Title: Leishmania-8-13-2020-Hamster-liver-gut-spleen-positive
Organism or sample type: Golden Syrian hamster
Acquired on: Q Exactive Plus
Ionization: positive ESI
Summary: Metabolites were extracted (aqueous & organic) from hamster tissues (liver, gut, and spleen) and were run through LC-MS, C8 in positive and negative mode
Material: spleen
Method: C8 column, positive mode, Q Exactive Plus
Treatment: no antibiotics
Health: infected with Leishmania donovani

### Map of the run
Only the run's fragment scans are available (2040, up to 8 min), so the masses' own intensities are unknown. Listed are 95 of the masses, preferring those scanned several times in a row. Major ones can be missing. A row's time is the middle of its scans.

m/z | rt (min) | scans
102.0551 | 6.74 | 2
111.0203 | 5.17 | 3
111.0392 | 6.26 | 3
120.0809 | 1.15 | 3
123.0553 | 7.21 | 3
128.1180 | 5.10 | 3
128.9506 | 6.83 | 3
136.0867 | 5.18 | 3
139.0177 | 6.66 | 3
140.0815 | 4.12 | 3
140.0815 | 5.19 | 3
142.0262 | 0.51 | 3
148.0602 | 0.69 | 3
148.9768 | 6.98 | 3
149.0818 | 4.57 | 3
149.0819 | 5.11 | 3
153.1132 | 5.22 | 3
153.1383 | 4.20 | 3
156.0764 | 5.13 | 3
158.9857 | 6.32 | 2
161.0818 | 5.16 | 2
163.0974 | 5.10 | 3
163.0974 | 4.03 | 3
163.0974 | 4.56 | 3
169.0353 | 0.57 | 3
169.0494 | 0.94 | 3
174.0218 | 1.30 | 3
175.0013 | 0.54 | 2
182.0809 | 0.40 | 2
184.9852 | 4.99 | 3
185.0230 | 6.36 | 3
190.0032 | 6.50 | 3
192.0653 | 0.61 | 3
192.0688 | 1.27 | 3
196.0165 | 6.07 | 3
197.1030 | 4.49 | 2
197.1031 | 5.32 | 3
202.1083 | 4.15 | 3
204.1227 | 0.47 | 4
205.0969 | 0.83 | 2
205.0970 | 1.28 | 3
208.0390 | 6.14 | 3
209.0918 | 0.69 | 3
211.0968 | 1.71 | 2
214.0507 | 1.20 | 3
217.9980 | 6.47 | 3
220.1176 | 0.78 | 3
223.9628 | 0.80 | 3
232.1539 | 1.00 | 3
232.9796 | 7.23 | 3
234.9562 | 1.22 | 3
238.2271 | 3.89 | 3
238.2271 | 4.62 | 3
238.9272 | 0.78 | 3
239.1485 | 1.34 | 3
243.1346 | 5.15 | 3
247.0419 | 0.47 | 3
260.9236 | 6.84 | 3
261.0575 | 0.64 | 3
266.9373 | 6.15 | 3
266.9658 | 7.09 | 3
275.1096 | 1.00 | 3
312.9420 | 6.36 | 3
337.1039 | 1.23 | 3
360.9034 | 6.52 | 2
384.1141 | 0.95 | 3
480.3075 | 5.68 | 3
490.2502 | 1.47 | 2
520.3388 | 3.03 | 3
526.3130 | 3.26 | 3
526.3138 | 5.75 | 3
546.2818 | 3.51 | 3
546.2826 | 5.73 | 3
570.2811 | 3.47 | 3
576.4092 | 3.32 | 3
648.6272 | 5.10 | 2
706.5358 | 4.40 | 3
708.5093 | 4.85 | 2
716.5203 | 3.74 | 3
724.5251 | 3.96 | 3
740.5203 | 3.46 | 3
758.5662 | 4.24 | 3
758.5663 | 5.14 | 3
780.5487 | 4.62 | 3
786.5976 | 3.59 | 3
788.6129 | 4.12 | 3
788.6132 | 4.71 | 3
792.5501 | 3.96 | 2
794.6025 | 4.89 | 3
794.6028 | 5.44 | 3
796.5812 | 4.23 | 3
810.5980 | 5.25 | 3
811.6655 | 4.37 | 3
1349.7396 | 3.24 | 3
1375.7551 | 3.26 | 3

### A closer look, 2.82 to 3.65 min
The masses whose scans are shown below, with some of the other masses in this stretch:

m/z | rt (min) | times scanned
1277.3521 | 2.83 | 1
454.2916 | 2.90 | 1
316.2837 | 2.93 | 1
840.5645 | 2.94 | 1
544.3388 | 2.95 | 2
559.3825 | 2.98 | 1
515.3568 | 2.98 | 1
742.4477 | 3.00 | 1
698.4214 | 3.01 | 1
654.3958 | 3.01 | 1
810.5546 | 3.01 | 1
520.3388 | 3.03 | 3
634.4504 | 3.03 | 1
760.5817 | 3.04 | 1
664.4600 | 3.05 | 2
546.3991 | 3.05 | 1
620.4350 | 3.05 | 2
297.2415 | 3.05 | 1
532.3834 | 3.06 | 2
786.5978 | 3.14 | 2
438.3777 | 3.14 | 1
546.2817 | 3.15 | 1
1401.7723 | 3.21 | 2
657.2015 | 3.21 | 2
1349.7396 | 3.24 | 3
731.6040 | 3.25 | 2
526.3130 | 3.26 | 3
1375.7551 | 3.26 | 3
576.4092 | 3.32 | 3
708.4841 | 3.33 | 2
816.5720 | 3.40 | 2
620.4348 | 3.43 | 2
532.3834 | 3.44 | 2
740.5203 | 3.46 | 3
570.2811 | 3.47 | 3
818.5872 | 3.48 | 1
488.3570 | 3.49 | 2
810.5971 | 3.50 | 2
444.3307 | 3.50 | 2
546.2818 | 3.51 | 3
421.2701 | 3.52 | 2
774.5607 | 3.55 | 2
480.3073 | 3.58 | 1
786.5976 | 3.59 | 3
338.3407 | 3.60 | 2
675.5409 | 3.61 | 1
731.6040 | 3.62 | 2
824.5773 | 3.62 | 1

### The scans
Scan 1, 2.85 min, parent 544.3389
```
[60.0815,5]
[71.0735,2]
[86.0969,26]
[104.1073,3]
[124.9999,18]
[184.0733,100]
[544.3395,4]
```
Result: Ion formula C26H52NNaO7P+; adduct and structure open. This ion alone may not settle the call.
Annotated peaks:
- 60.0815: C3H10N+
- 86.0969: C5H12N+
- 544.3395: precursor

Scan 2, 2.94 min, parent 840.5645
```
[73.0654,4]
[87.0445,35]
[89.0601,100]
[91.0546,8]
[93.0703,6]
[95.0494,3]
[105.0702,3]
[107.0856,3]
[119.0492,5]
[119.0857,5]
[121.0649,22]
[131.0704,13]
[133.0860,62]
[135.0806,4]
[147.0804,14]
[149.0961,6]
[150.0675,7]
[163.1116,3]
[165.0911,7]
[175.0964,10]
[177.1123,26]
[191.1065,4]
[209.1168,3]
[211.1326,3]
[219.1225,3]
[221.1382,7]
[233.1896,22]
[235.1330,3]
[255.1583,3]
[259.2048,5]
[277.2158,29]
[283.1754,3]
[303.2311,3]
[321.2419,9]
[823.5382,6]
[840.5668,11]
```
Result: Ion C42H82NO15+, likely [M+NH4]+ of C42H78O15; structure open.
Annotated peaks:
- 73.0654: C4H9O+
- 87.0445: C4H7O2+
- 89.0601: C4H9O2+
- 91.0546: C7H7+
- 93.0703: C7H9+
- 119.0492: C8H7O+
- 119.0857: C9H11+
- 121.0649: C8H9O+
- 131.0704: C6H11O3+
- 133.0860: C6H13O3+
- 135.0806: C9H11O+
- 147.0804: C10H11O+
- 149.0961: C10H13O+
- 165.0911: C10H13O2+
- 175.0964: C8H15O4+
- 177.1123: C8H17O4+
- 191.1065: C12H15O2+
- 221.1382: C10H21O5+
- 233.1896: C16H25O+
- 277.2158: C18H29O2+
- 321.2419: C20H33O3+
- 840.5668: precursor

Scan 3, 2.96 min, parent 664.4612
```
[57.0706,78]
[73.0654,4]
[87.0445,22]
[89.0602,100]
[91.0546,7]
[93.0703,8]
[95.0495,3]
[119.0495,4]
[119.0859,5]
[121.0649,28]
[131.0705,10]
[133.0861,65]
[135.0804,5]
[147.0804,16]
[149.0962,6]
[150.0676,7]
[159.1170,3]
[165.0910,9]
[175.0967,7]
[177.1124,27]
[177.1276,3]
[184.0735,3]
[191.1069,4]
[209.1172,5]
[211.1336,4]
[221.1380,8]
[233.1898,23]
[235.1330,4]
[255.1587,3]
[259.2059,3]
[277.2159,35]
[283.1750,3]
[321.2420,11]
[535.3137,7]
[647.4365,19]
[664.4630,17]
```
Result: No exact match. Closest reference: Nonoxynol-9, CCCCCCCCCc1ccc(OCCOCCOCCOCCOCCOCCOCCOCCOCCO)cc1 ([M+NH4]+ 634.4525), shifted by +30.0106 (+CH2O). So [M+NH4]+ of C34H62O11. The link is tentative.
Annotated peaks:
- 57.0706: C4H9+
- 87.0445: C4H7O2+
- 89.0602: C4H9O2+
- 91.0546: C7H7+
- 93.0703: C7H9+
- 95.0495: C6H7O+
- 119.0495: C8H7O+
- 119.0859: C9H11+
- 121.0649: C8H9O+
- 131.0705: C6H11O3+
- 133.0861: C6H13O3+
- 135.0804: C9H11O+
- 147.0804: C10H11O+
- 149.0962: C10H13O+
- 165.0910: C10H13O2+
- 175.0967: C8H15O4+
- 177.1124: C8H17O4+
- 191.1069: C12H15O2+
- 209.1172: C12H17O3+
- 211.1336: C12H19O3+
- 221.1380: C10H21O5+
- 277.2159: C18H29O2+
- 321.2420: C20H33O3+
- 647.4365: C34H63O11+
- 664.4630: precursor

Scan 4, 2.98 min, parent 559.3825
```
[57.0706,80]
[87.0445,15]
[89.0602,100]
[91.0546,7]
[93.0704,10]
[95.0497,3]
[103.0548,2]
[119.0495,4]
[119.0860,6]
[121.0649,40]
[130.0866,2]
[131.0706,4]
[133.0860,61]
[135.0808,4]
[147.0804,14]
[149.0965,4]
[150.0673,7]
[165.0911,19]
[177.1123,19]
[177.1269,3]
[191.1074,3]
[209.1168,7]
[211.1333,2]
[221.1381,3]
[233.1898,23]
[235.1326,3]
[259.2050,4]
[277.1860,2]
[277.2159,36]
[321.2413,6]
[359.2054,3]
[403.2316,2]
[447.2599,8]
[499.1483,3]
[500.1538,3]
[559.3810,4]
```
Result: [M+H]+ of C30H54O9; best candidate, uncertain: Anapoe-X-114, CC(C)(C)CC(C)(C)c1ccc(OCCOCCOCCOCCOCCOCCOCCOCCO)cc1.
Annotated peaks:
- 57.0706: C4H9+
- 87.0445: C4H7O2+
- 89.0602: C4H9O2+
- 91.0546: C7H7+
- 93.0704: C7H9+
- 119.0860: C9H11+
- 121.0649: C8H9O+
- 131.0706: C6H11O3+
- 133.0860: C6H13O3+
- 135.0808: C9H11O+
- 147.0804: C10H11O+
- 149.0965: C10H13O+
- 165.0911: C10H13O2+
- 177.1123: C8H17O4+
- 209.1168: C12H17O3+
- 233.1898: C16H25O+
- 259.2050: C18H27O+
- 277.2159: C18H29O2+
- 447.2599: C22H39O9+
- 559.3810: precursor
Chance of each structure for C30H54O9 [M+H]+:
- Anapoe-X-114, CC(C)(C)CC(C)(C)c1ccc(OCCOCCOCCOCCOCCOCCOCCOCCO)cc1, p=70%
- not listed, p=30%

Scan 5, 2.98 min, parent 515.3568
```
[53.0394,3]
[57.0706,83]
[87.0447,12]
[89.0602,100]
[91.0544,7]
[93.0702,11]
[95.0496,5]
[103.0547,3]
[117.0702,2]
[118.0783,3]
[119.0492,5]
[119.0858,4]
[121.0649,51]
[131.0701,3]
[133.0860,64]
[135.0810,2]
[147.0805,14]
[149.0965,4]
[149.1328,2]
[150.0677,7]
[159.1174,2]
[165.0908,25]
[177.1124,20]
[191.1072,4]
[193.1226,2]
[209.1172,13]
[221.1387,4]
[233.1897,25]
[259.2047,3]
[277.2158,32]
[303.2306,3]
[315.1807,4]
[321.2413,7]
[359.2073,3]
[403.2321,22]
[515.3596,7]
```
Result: Likely CC(C)(C)CC(C)(C)c1ccc(OCCOCCOCCOCCOCCOCCOCCO)cc1 (C28H50O8, [M+H]+). Class: Benzene and substituted derivatives.
Annotated peaks:
- 57.0706: C4H9+ (*C(C)(C)C)
- 87.0447: C4H7O2+
- 91.0544: C7H7+
- 93.0702: C7H9+
- 95.0496: C6H7O+
- 119.0492: C8H7O+
- 119.0858: C9H11+
- 121.0649: C8H9O+
- 147.0805: C10H11O+
- 165.0908: C10H13O2+
- 209.1172: C12H17O3+
- 233.1897: C16H25O+ (*CCOc1ccc(C(C)(C)CC(C)(C)C)cc1)
- 277.2158: C18H29O2+ (*CCOCCOc1ccc(C(C)(C)CC(C)(C)C)cc1)
- 315.1807: C16H27O6+
- 403.2321: C20H35O8+ (*c1ccc(OCCOCCOCCOCCOCCOCCOCCO)cc1)
- 515.3596: precursor
Chance of each structure for C28H50O8 [M+H]+:
- CC(C)(C)CC(C)(C)c1ccc(OCCOCCOCCOCCOCCOCCOCCO)cc1, p=71%
- not listed, p=29%

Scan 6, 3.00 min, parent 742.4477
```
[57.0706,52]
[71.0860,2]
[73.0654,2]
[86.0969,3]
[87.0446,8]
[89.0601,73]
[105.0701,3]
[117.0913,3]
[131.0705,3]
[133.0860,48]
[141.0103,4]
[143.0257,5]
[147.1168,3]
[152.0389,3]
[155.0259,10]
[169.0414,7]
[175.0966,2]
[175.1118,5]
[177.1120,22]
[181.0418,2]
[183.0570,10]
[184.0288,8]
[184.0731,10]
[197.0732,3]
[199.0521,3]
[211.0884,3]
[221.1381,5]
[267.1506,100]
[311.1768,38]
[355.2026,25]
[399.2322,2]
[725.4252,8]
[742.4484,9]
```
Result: Small ions: 89.0601 C4H9O2+, 87.0446 C4H7O2+, 57.0706 C4H9+. Commonly read as 89.0601 (polyethylene glycol unit), though other structures fit. Candidate ion formulas, none certain: C35H69NO13P+ 0.19. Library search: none.

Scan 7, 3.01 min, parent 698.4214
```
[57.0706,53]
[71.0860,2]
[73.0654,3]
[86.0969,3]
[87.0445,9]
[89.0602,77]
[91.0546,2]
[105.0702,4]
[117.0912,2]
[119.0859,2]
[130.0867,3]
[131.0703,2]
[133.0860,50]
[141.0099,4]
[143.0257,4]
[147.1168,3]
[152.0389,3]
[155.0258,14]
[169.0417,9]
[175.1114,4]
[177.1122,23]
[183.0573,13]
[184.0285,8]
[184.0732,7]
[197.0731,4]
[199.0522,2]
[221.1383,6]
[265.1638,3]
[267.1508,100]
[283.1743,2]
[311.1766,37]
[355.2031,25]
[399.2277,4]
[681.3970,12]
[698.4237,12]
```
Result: Ion formula probably C33H65NO12P+. This ion alone may not settle the call.
Annotated peaks:
- 57.0706: C4H9+
- 87.0445: C4H7O2+
- 89.0602: C4H9O2+
- 133.0860: C6H13O3+
- 175.1114: C12H15O+
- 177.1122: C8H17O4+
- 184.0732: C5H15NO4P+
- 221.1383: C10H21O5+
- 311.1766: C17H28O3P+
- 355.2031: C19H32O4P+
- 681.3970: C33H62O12P+
- 698.4237: precursor

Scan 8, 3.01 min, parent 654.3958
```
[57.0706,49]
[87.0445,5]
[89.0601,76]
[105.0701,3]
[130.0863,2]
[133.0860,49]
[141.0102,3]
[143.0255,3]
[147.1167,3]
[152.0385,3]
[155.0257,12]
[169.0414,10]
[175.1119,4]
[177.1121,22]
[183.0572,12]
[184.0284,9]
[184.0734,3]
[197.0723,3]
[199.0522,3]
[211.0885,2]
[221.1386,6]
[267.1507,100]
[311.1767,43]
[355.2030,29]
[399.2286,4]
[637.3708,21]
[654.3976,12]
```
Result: Neutral losses: NH3 to 637.3708. Small ions: 89.0601 C4H9O2+, 57.0706 C4H9+. Commonly read as 89.0601 (polyethylene glycol unit), though other structures fit. Candidate ion formulas, none certain: C31H61NO11P+ 0.24. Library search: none.

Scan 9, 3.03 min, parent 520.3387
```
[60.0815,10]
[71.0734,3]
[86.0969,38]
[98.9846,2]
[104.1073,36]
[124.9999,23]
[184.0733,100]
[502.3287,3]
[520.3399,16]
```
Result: LPC 18:2, C26H50NO7P, [M+H]+; lysophosphatidylcholine by its class-specific fragments.
Annotated peaks:
- 60.0815: C3H10N+
- 86.0969: C5H12N+
- 104.1073: C5H14NO+
- 124.9999: C2H6O4P+
- 184.0733: C5H15NO4P+
- 520.3399: precursor

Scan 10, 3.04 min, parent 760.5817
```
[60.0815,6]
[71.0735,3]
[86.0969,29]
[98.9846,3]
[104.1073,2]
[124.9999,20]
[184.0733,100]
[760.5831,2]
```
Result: PC 34:1, C42H82NO8P, [M+H]+; phosphatidylcholine by its class-specific fragments.
Annotated peaks:
- 60.0815: C3H10N+
- 86.0969: C5H12N+
- 124.9999: C2H6O4P+
- 184.0733: C5H15NO4P+
- 760.5831: precursor

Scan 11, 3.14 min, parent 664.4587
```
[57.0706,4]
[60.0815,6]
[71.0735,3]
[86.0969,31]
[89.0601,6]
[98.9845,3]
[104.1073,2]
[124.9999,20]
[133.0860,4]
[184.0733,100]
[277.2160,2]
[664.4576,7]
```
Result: Small ions: 89.0601 C4H9O2+, 86.0969 C5H12N+, 60.0815 C3H10N+. Candidate ion formulas, none certain: C32H67NNaO11+ 0.09. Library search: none.

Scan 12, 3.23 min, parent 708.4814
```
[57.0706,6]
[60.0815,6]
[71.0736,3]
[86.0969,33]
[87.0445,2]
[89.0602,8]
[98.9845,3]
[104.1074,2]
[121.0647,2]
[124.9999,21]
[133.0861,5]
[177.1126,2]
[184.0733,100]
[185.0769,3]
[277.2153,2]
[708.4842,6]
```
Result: Ion formula probably C36H71NO10P+. This scan alone may not settle the call.
Annotated peaks:
- 57.0706: C4H9+
- 60.0815: C3H10N+
- 86.0969: C5H12N+
- 124.9999: C2H6O4P+
- 184.0733: C5H15NO4P+
- 708.4842: precursor

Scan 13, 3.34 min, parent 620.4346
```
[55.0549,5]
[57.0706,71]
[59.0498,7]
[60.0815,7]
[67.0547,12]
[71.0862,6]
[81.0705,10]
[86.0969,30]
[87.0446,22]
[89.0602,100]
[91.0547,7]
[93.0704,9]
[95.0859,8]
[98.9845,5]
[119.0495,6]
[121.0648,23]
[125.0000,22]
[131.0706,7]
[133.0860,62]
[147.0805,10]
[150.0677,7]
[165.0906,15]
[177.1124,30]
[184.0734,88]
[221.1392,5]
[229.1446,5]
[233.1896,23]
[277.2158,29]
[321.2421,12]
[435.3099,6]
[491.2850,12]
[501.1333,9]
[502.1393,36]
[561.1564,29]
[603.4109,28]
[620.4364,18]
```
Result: Neutral losses: NH3 to 603.4109. Small ions: 131.0706 C6H11O3+, 95.0859 C7H11+, 93.0704 C7H9+, 91.0547 C7H7+, 89.0602 C4H9O2+, 87.0446 C4H7O2+, 86.0969 C5H12N+, 81.0705 C6H9+, 71.0862 C5H11+, 67.0547 C5H7+, 60.0815 C3H10N+, 59.0498 C3H7O+, 57.0706 C4H9+, 55.0549 C4H7+. Commonly read as 89.0602 (polyethylene glycol unit), though other structures fit. No confident formula. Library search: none.

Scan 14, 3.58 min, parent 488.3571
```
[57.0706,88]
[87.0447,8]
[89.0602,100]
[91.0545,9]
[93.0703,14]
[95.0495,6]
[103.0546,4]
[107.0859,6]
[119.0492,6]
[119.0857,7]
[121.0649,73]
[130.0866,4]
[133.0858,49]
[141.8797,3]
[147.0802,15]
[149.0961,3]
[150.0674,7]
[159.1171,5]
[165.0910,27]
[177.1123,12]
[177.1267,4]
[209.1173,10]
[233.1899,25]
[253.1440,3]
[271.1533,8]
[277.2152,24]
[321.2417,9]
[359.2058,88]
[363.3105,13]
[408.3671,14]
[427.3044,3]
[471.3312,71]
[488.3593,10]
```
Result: Likely CC(C)(C)CC(C)(C)c1ccc(OCCOCCOCCOCCOCCOCCO)cc1 (C26H46O7, [M+NH4]+).
Annotated peaks:
- 57.0706: C4H9+ (*C(C)(C)C)
- 87.0447: C4H7O2+
- 91.0545: C7H7+
- 93.0703: C7H9+
- 95.0495: C6H7O+
- 107.0859: C8H11+
- 119.0492: C8H7O+
- 119.0857: C9H11+
- 121.0649: C8H9O+
- 147.0802: C10H11O+
- 159.1171: C12H15+
- 165.0910: C10H13O2+
- 209.1173: C12H17O3+
- 233.1899: C16H25O+ (*CCOc1ccc(C(C)(C)CC(C)(C)C)cc1)
- 271.1533: C14H23O5+
- 359.2058: C18H31O7+ (*c1ccc(OCCOCCOCCOCCOCCOCCO)cc1)
- 363.3105: C20H43O5+
- 471.3312: C26H47O7+
- 488.3593: precursor
Chance of each structure for C26H46O7 [M+NH4]+:
- CC(C)(C)CC(C)(C)c1ccc(OCCOCCOCCOCCOCCOCCO)cc1, p=78%
- not listed, p=22%

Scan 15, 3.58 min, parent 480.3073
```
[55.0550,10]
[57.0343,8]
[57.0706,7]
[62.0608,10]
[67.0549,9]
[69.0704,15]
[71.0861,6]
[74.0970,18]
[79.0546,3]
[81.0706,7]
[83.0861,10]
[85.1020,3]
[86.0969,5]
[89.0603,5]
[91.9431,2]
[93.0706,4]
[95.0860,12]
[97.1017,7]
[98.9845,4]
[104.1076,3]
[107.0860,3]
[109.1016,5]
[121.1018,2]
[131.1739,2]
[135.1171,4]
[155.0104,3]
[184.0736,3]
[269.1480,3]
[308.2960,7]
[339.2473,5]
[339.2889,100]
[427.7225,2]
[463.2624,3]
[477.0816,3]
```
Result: lysophosphatidylethanolamine; LPE 18:1; C23H46NO7P; [M+H]+.
Annotated peaks:
- 55.0550: C4H7+
- 57.0343: C3H5O+
- 57.0706: C4H9+
- 62.0608: C2H8NO+
- 67.0549: C5H7+
- 69.0704: C5H9+
- 71.0861: C5H11+
- 74.0970: C4H12N+
- 81.0706: C6H9+
- 83.0861: C6H11+
- 89.0603: C4H9O2+
- 93.0706: C7H9+
- 95.0860: C7H11+
- 97.1017: C7H13+
- 98.9845: H4O4P+
- 109.1016: C8H13+
- 135.1171: C10H15+
- 308.2960: C20H38NO+
- 339.2889: C21H39O3+

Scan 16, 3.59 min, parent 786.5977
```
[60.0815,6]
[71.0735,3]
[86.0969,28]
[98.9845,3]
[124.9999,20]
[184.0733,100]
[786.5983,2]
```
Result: [M+H]+ of PC 36:2, C44H84NO8P (rule-based lipid annotation). Only the total of carbons and double bonds is known.
Annotated peaks:
- 60.0815: C3H10N+
- 86.0969: C5H12N+
- 124.9999: C2H6O4P+
- 184.0733: C5H15NO4P+
- 786.5983: precursor

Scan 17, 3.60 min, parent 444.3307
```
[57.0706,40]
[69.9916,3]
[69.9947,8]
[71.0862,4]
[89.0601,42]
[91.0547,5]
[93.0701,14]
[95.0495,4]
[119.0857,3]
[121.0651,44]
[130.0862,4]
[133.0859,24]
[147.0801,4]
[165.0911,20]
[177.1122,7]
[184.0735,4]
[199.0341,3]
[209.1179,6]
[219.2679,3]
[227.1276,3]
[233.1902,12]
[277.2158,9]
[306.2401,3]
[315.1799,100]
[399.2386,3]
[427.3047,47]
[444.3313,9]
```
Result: Likely CC(C)(C)CC(C)(C)c1ccc(OCCOCCOCCOCCOCCO)cc1 (C24H42O6, [M+NH4]+).
Annotated peaks:
- 57.0706: C4H9+ (*C(C)(C)C)
- 91.0547: C7H7+
- 93.0701: C7H9+
- 121.0651: C8H9O+
- 147.0801: C10H11O+
- 165.0911: C10H13O2+
- 209.1179: C12H17O3+
- 233.1902: C16H25O+ (*CCOc1ccc(C(C)(C)CC(C)(C)C)cc1)
- 315.1799: C16H27O6+ (*c1ccc(OCCOCCOCCOCCOCCO)cc1)
- 427.3047: C24H43O6+
- 444.3313: precursor
Chance of each structure for C24H42O6 [M+NH4]+:
- CC(C)(C)CC(C)(C)c1ccc(OCCOCCOCCOCCOCCO)cc1, p=76%
- not listed, p=24%

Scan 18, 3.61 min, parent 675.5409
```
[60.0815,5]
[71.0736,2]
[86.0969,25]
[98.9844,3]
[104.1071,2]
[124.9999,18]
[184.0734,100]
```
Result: [M+H]+ of SM 32:1;O2, C37H75N2O6P (rule-based lipid annotation).
Annotated peaks:
- 60.0815: C3H10N+
- 86.0969: C5H12N+
- 124.9999: C2H6O4P+
- 184.0734: C5H15NO4P+

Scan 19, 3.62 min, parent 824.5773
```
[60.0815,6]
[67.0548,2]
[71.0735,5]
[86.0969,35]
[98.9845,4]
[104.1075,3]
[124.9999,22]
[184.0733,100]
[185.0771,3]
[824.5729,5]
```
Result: [M+H]+ of PC 38:5;O, C46H82NO9P.
Annotated peaks:
- 60.0815: C3H10N+
- 86.0969: C5H12N+
- 124.9999: C2H6O4P+
- 184.0733: C5H15NO4P+
- 824.5729: precursor

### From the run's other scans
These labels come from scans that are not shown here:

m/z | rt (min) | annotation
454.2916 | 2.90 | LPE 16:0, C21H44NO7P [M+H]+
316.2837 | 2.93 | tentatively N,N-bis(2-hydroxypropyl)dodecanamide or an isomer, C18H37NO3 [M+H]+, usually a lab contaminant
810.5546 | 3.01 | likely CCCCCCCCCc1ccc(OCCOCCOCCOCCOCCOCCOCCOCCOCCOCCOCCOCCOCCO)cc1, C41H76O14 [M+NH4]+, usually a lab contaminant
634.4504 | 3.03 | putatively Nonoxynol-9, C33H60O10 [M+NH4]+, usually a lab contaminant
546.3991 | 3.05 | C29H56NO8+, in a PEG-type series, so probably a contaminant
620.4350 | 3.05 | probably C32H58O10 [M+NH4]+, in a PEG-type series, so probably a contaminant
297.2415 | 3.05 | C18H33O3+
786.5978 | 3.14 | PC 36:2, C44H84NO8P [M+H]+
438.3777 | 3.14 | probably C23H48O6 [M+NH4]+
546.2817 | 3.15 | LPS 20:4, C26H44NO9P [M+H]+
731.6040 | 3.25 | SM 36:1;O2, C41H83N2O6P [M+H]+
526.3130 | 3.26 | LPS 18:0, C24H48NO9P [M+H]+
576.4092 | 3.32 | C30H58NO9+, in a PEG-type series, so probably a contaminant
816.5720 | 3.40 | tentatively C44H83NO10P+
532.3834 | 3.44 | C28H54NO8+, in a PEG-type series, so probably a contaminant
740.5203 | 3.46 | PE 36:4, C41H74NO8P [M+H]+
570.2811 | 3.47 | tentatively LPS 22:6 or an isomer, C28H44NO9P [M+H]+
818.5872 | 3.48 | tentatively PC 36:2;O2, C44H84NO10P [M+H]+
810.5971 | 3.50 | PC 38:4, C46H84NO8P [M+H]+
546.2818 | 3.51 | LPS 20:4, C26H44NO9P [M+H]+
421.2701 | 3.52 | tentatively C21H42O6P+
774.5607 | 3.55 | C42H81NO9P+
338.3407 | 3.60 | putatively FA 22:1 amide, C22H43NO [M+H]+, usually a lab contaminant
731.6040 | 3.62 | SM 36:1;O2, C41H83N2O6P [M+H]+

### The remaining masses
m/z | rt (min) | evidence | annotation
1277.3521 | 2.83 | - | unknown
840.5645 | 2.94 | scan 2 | probably C42H78O15 [M+NH4]+, in a PEG-type series, so probably a contaminant
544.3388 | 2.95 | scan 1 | probably C26H52NNaO7P+
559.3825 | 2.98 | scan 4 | tentatively Anapoe-X-114, C30H54O9 [M+H]+, usually a lab contaminant
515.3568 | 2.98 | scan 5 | likely CC(C)(C)CC(C)(C)c1ccc(OCCOCCOCCOCCOCCOCCOCCO)cc1, C28H50O8 [M+H]+, usually a lab contaminant
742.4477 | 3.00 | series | likely a PEG-type polymer or detergent, in a series 44.026 Da apart in neutral mass
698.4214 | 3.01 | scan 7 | tentatively C33H65NO12P+, in a PEG-type series, so probably a contaminant
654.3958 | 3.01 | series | likely a PEG-type polymer or detergent, in a series 44.026 Da apart in neutral mass
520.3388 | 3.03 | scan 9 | LPC 18:2, C26H50NO7P [M+H]+
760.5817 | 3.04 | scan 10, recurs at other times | PC 34:1, C42H82NO8P [M+H]+ (perhaps background, or a peak's tail)
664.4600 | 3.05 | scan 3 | probably C34H62O11 [M+NH4]+, in a PEG-type series, so probably a contaminant
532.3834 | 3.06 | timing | probably [M+NH4]+ of the molecule that gives 515.3568 (C28H50O8), usually a lab contaminant
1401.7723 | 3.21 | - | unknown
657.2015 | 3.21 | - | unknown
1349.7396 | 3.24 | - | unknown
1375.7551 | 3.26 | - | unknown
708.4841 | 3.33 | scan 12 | tentatively C36H71NO10P+
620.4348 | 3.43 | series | likely a PEG-type polymer or detergent, in a series 44.026 Da apart in neutral mass
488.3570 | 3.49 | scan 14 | likely CC(C)(C)CC(C)(C)c1ccc(OCCOCCOCCOCCOCCOCCO)cc1, C26H46O7 [M+NH4]+, usually a lab contaminant
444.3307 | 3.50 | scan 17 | likely CC(C)(C)CC(C)(C)c1ccc(OCCOCCOCCOCCOCCO)cc1, C24H42O6 [M+NH4]+, usually a lab contaminant
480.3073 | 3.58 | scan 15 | LPE 18:1, C23H46NO7P [M+H]+
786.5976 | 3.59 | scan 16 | PC 36:2, C44H84NO8P [M+H]+
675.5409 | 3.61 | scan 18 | SM 32:1;O2, C37H75N2O6P [M+H]+
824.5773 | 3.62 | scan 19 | PC 38:5;O, C46H82NO9P [M+H]+

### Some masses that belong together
- At 2.98 min, 2 masses probably come from one molecule, likely CC(C)(C)CC(C)(C)c1ccc(OCCOCCOCCOCCOCCOCCOCCO)cc1 (C28H50O8), usually a lab contaminant: 515.3568 [M+H]+ and 532.3834 [M+NH4]+.